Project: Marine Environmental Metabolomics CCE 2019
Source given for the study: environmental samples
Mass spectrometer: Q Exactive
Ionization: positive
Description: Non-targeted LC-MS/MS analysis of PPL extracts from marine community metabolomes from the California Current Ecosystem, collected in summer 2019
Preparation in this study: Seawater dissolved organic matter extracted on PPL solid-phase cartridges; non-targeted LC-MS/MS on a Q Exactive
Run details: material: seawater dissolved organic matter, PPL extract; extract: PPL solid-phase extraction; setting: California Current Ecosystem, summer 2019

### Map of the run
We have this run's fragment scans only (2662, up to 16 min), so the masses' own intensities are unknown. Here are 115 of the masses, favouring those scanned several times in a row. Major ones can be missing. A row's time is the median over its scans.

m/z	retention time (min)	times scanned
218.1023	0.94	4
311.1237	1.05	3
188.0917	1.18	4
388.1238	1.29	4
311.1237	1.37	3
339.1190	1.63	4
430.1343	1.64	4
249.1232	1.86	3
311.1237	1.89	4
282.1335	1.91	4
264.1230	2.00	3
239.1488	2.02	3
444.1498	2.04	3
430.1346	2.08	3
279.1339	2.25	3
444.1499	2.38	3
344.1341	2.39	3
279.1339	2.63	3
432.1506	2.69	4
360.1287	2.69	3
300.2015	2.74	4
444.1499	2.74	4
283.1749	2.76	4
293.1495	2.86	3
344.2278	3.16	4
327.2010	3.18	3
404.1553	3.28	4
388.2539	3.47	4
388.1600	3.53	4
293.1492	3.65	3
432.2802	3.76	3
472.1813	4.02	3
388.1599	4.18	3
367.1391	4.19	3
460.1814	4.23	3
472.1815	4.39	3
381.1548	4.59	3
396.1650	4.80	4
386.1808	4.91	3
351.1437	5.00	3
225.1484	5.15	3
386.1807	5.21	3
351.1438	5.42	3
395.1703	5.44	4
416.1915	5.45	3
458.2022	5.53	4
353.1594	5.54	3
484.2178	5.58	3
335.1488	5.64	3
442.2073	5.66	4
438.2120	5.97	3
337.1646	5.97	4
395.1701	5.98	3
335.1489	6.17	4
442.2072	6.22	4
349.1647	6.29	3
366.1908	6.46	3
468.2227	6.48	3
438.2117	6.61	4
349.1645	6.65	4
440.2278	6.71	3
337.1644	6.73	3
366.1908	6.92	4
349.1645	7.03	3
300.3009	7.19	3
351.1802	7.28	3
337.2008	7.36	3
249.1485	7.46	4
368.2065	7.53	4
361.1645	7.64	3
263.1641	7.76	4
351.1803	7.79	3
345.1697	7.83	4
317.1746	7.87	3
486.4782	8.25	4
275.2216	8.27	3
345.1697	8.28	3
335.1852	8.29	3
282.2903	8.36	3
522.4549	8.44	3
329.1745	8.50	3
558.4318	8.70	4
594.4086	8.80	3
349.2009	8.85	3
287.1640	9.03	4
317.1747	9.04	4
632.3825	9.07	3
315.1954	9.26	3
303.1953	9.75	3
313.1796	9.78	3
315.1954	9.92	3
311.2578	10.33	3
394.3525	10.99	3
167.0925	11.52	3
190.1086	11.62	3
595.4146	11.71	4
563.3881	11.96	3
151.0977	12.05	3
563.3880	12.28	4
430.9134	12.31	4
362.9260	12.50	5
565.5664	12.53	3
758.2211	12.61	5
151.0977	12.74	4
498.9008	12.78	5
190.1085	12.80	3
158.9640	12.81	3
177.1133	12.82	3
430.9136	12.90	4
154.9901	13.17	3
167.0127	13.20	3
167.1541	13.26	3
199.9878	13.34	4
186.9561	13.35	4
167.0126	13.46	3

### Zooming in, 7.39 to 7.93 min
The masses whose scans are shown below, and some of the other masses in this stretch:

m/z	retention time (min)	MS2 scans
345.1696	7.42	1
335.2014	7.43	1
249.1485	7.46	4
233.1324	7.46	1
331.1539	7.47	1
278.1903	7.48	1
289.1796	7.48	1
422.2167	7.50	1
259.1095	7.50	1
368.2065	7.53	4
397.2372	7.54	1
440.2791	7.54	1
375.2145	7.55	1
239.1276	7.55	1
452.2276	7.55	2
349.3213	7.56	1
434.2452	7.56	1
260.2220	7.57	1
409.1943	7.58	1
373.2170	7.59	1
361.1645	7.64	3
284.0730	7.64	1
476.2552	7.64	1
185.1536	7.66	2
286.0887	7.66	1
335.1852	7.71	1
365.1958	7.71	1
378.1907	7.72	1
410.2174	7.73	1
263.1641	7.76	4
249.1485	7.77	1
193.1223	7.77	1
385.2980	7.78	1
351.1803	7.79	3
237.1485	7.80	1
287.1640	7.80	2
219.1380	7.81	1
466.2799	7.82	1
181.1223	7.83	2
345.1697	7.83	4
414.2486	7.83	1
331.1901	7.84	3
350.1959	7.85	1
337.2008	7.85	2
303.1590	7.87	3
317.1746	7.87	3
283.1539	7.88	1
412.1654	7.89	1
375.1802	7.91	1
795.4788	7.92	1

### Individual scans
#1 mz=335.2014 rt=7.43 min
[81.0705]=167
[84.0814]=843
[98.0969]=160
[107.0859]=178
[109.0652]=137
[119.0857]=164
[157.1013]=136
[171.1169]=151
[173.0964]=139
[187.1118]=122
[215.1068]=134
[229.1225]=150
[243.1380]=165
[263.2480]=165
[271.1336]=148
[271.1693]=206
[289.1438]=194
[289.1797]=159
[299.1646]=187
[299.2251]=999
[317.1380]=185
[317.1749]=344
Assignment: Losses from the precursor: HCl to 299.2251. By mass alone: 119.0857 C9H11+, 107.0859 C8H11+, 98.0969 C6H12N+, 84.0814 C5H10N+, 81.0705 C6H9+. Possible markers: 84.0814 (lysine or pipecolate immonium).

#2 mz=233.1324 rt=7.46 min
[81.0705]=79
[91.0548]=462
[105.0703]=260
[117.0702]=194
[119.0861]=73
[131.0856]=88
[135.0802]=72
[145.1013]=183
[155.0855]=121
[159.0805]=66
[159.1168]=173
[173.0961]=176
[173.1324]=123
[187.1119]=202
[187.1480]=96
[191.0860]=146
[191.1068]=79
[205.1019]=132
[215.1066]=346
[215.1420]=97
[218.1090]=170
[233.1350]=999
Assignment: Losses from the precursor: C2H4 to 205.1019, C3H6 to 191.0860, C6H6 to 155.0855. By mass alone: 119.0861 C9H11+, 117.0702 C9H9+, 105.0703 C8H9+, 91.0548 C7H7+, 81.0705 C6H9+. Possible markers: 91.0548 (benzyl or tropylium).

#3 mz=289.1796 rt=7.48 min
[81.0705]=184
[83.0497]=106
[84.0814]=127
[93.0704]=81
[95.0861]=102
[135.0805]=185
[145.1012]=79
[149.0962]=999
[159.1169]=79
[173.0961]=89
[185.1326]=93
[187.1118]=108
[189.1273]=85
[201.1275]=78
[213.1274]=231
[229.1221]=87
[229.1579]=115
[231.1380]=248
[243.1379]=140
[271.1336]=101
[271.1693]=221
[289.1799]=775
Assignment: Losses from the precursor: H2O to 271.1693, C2H6O to 243.1379. By mass alone: 149.0962 C10H13O+, 135.0805 C9H11O+, 84.0814 C5H10N+, 83.0497 C5H7O+, 81.0705 C6H9+.

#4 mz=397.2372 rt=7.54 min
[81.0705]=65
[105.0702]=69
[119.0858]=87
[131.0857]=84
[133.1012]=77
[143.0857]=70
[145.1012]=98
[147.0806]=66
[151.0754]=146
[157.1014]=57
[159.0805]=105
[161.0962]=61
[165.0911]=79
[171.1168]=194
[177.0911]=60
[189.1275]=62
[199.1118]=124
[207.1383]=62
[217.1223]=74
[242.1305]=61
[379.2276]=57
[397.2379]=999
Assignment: Losses from the precursor: H2O to 379.2276. Assigned product ions: 199.1118 C14H15O+, 171.1168 C13H15+, 159.0805 C11H11O+, 151.0754 C9H11O2+, 131.0857 C10H11+, 119.0858 C9H11+. Likely formula C25H32O4 ([M+H]+, ion C25H33O4+). Estimated probability 0.83.

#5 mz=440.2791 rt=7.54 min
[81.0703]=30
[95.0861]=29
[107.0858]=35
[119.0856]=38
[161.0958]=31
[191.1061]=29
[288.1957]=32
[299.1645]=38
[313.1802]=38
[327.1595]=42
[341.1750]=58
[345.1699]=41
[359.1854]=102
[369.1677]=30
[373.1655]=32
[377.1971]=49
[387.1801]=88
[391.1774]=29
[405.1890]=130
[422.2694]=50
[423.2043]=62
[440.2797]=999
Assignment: Losses from the precursor: H2O to 422.2694. By mass alone: 119.0856 C9H11+, 107.0858 C8H11+, 95.0861 C7H11+, 81.0703 C6H9+.

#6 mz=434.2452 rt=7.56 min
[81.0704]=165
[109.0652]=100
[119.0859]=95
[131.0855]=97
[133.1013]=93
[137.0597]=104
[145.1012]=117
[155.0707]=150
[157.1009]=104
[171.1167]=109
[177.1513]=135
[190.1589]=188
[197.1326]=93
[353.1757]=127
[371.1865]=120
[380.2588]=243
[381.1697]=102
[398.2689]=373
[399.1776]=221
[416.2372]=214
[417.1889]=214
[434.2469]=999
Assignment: Losses from the precursor: H2O to 416.2372, HCl to 398.2689. By mass alone: 155.0707 C8H11O3+, 119.0859 C9H11+, 109.0652 C7H9O+, 81.0704 C6H9+.

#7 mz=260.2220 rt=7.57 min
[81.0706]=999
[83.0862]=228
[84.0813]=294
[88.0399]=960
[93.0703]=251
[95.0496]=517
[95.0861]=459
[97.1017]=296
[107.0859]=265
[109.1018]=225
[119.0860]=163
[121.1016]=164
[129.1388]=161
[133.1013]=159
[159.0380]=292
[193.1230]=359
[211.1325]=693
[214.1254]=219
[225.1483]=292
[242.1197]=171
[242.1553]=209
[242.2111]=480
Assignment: Losses from the precursor: H2O to 242.2111. Assigned product ions: 95.0496 C6H7O+, 88.0399 C3H6NO2+, 81.0706 C6H9+. Ion formula probably C14H30NO3+. Estimated probability 0.84.

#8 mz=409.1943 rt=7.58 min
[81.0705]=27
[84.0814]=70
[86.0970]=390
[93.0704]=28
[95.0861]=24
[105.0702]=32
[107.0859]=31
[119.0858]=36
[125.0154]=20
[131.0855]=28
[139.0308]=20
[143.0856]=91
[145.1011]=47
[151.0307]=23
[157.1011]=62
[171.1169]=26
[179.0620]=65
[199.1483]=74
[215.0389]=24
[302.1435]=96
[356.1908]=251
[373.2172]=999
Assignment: By mass alone: 143.0856 C11H11+, 86.0970 C5H12N+, 84.0814 C5H10N+. Possible markers: 86.0970 (leucine or isoleucine immonium).

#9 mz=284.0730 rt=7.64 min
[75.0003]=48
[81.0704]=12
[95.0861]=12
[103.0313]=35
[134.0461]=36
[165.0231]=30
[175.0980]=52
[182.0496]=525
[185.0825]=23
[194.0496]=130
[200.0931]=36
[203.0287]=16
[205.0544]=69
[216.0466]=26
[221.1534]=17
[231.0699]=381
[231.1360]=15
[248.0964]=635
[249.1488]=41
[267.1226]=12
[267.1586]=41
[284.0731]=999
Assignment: Losses from the precursor: HCl to 248.0964. Assigned product ions: 248.0964 C11H14N5S+, 205.0544 C9H9N4S+, 194.0496 C7H8N5S+, 182.0496 C6H8N5S+. Likely formula C11H14ClN5S ([M+H]+, ion C11H15ClN5S+). Estimated probability 0.78.

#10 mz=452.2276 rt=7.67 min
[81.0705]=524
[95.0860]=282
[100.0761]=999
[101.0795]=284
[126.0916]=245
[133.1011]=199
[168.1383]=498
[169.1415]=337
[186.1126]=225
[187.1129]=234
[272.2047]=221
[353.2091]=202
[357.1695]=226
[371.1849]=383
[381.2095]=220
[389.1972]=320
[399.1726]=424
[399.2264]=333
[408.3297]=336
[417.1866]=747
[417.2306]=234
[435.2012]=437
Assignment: Fragments: 389.1972 C22H29O6+, 168.1383 C10H18NO+, 95.0860 C7H11+, 81.0705 C6H9+. Ion formula C23H34NO8+; adduct and structure open. Estimated probability 0.98.

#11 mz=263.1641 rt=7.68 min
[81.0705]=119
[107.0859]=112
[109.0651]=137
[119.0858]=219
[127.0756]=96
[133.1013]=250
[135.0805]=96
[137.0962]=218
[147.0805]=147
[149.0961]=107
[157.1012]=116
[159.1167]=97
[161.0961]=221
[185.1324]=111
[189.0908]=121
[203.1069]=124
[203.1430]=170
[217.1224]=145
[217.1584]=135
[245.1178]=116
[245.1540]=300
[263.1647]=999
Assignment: Ion formula C16H23O3+; adduct and structure open. Estimated probability 1.00.

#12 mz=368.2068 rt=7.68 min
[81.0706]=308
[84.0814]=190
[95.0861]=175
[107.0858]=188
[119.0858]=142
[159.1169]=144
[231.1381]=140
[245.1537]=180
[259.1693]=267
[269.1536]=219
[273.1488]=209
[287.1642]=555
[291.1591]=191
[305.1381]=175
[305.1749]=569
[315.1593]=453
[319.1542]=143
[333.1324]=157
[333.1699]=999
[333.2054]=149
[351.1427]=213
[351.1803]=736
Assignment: Likely formula C19H26O6 ([M+NH4]+, ion C19H30NO6+). Estimated probability 0.96.

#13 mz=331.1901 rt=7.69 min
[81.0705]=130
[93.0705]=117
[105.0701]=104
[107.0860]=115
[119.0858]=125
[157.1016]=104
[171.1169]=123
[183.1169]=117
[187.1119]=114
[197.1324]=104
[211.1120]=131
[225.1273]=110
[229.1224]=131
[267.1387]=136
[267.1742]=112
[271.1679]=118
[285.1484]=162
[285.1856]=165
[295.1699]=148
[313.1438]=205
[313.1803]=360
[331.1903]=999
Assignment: Ion formula C20H27O4+; adduct and structure open. Estimated probability 1.00.

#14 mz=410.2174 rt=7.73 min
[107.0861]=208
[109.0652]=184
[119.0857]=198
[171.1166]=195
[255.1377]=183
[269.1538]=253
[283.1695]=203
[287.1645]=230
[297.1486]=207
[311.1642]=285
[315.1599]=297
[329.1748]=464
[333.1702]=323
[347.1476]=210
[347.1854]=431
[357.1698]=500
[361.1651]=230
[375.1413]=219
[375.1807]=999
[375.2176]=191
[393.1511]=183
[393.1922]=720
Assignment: Fragments: 393.1922 C21H29O7+, 375.1807 C21H27O6+. Likely formula C21H28O7 ([M+NH4]+, ion C21H32NO7+). Estimated probability 0.98.

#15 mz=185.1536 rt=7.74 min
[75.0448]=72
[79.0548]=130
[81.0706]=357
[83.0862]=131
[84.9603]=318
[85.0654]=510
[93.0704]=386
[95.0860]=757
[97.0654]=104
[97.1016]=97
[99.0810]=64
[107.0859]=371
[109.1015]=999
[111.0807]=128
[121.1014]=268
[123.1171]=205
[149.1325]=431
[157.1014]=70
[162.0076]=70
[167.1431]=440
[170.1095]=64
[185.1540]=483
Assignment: Fragments: 167.1431 C11H19O+, 149.1325 C11H17+, 109.1015 C8H13+, 95.0860 C7H11+, 93.0704 C7H9+, 85.0654 C5H9O+. Likely formula C11H20O2 ([M+H]+, ion C11H21O2+). Estimated probability 0.88.

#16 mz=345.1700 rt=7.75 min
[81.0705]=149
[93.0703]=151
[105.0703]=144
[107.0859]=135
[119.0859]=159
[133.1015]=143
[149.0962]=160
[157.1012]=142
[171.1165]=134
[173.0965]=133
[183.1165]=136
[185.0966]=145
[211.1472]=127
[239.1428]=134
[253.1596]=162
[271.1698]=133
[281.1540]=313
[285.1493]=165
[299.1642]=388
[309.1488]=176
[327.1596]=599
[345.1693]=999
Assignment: Fragments: 327.1596 C20H23O4+, 299.1642 C19H23O3+, 281.1540 C19H21O2+. Ion formula C20H25O5+; adduct and structure open. Estimated probability 1.00.

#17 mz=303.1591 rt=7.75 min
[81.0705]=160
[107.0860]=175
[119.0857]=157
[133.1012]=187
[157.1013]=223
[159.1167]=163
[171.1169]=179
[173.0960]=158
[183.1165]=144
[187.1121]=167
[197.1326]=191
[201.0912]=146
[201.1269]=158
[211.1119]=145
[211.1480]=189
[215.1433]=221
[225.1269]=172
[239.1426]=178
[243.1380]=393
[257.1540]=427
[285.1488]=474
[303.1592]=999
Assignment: Assigned ions: 285.1488 C18H21O3+, 257.1540 C17H21O2+, 243.1380 C16H19O2+, 215.1433 C15H19O+, 197.1326 C15H17+, 157.1013 C12H13+. Ion formula C18H23O4+; adduct and structure open. Estimated probability 1.00.

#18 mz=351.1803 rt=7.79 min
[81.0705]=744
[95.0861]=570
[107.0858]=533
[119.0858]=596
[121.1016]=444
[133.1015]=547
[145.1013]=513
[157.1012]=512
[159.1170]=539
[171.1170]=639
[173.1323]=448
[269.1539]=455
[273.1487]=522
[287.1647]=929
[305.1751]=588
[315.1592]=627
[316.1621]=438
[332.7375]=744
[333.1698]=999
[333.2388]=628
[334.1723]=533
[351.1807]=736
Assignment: Assigned ions: 333.1698 C19H25O5+, 315.1592 C19H23O4+, 287.1647 C18H23O3+, 171.1170 C13H15+, 119.0858 C9H11+, 81.0705 C6H9+. Likely formula C19H26O6 ([M+H]+, ion C19H27O6+). Estimated probability 0.86.

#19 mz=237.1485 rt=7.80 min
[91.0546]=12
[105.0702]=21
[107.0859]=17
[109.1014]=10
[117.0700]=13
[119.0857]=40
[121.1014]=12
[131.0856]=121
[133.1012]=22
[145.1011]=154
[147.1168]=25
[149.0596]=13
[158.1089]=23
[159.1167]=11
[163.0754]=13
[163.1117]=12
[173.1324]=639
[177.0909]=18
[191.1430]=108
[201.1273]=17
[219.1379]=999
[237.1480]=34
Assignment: Fragments: 219.1379 C14H19O2+, 191.1430 C13H19O+, 173.1324 C13H17+, 131.0856 C10H11+. Likely formula C14H20O3 ([M+H]+, ion C14H21O3+). Estimated probability 0.97.

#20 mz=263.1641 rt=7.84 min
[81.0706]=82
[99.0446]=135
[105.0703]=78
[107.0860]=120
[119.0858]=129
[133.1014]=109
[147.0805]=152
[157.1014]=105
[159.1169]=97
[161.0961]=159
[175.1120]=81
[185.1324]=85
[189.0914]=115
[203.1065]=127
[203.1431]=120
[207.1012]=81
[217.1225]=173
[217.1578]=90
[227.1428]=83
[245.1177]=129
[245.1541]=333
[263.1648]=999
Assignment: Ion formula C16H23O3+; adduct and structure open. Estimated probability 1.00.

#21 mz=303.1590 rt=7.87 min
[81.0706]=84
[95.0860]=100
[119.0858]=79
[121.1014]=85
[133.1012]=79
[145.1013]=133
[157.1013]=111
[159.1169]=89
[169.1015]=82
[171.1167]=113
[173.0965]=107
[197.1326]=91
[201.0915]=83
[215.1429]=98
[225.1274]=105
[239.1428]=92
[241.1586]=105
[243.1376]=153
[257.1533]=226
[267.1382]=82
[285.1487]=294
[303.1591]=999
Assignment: Ion formula C18H23O4+; adduct and structure open. Estimated probability 1.00.

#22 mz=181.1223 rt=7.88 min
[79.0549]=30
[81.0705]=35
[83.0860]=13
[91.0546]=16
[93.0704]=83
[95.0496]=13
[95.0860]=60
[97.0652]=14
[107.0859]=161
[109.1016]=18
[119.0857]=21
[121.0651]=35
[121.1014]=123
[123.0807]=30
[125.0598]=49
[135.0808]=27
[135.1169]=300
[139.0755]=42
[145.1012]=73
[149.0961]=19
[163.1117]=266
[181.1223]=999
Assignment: Fragments: 163.1117 C11H15O+, 135.1169 C10H15+, 125.0598 C7H9O2+, 107.0859 C8H11+, 95.0860 C7H11+, 93.0704 C7H9+. [M+H]+ of Dihydroactinidiolide (C11H16O2); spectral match. C12=CC(=O)OC1(C)CCCC2(C)C

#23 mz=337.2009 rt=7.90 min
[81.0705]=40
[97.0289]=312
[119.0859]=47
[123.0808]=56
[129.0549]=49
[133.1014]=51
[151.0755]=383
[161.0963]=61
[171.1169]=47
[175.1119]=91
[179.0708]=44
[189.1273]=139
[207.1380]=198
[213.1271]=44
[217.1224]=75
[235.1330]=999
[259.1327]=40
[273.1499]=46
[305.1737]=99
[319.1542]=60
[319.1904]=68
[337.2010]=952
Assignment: Likely formula C19H28O5 ([M+H]+, ion C19H29O5+). Estimated probability 0.84.

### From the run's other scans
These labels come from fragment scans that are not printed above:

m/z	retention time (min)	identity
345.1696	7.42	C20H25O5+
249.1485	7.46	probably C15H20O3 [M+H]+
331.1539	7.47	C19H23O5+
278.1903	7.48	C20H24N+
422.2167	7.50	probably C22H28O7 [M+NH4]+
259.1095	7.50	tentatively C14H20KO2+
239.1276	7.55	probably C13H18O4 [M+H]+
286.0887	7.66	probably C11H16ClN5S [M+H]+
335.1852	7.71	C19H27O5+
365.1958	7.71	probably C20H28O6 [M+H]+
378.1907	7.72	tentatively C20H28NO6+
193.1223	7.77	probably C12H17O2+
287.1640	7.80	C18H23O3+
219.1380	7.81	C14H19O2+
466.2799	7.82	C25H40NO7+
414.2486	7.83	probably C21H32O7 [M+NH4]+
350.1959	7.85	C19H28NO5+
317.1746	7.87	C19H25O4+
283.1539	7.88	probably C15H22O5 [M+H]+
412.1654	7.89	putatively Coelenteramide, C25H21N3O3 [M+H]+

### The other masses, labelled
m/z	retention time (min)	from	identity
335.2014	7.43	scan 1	unknown
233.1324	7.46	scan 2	unknown
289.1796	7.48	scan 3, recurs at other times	unknown (perhaps background, or a peak's tail)
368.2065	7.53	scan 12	probably C19H26O6 [M+NH4]+
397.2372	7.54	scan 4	probably C25H32O4 [M+H]+
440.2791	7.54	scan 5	unknown
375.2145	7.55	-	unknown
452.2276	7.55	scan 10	C23H34NO8+
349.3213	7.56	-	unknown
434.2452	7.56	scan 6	unknown
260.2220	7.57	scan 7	tentatively C14H30NO3+
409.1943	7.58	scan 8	unknown
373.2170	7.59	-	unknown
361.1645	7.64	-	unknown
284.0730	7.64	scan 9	probably C11H14ClN5S [M+H]+
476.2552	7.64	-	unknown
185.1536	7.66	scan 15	probably C11H20O2 [M+H]+
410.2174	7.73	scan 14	probably C21H28O7 [M+NH4]+
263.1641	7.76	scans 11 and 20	C16H23O3+
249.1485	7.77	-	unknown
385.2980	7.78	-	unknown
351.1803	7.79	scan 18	probably C19H26O6 [M+H]+
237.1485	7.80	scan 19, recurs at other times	probably C14H20O3 [M+H]+ (perhaps background, or a peak's tail)
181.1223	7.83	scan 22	putatively Dihydroactinidiolide, C11H16O2 [M+H]+
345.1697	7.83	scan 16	C20H25O5+
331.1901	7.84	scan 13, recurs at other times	C20H27O4+ (perhaps background, or a peak's tail)
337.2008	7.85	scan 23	probably C19H28O5 [M+H]+
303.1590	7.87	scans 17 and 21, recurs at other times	C18H23O4+ (perhaps background, or a peak's tail)
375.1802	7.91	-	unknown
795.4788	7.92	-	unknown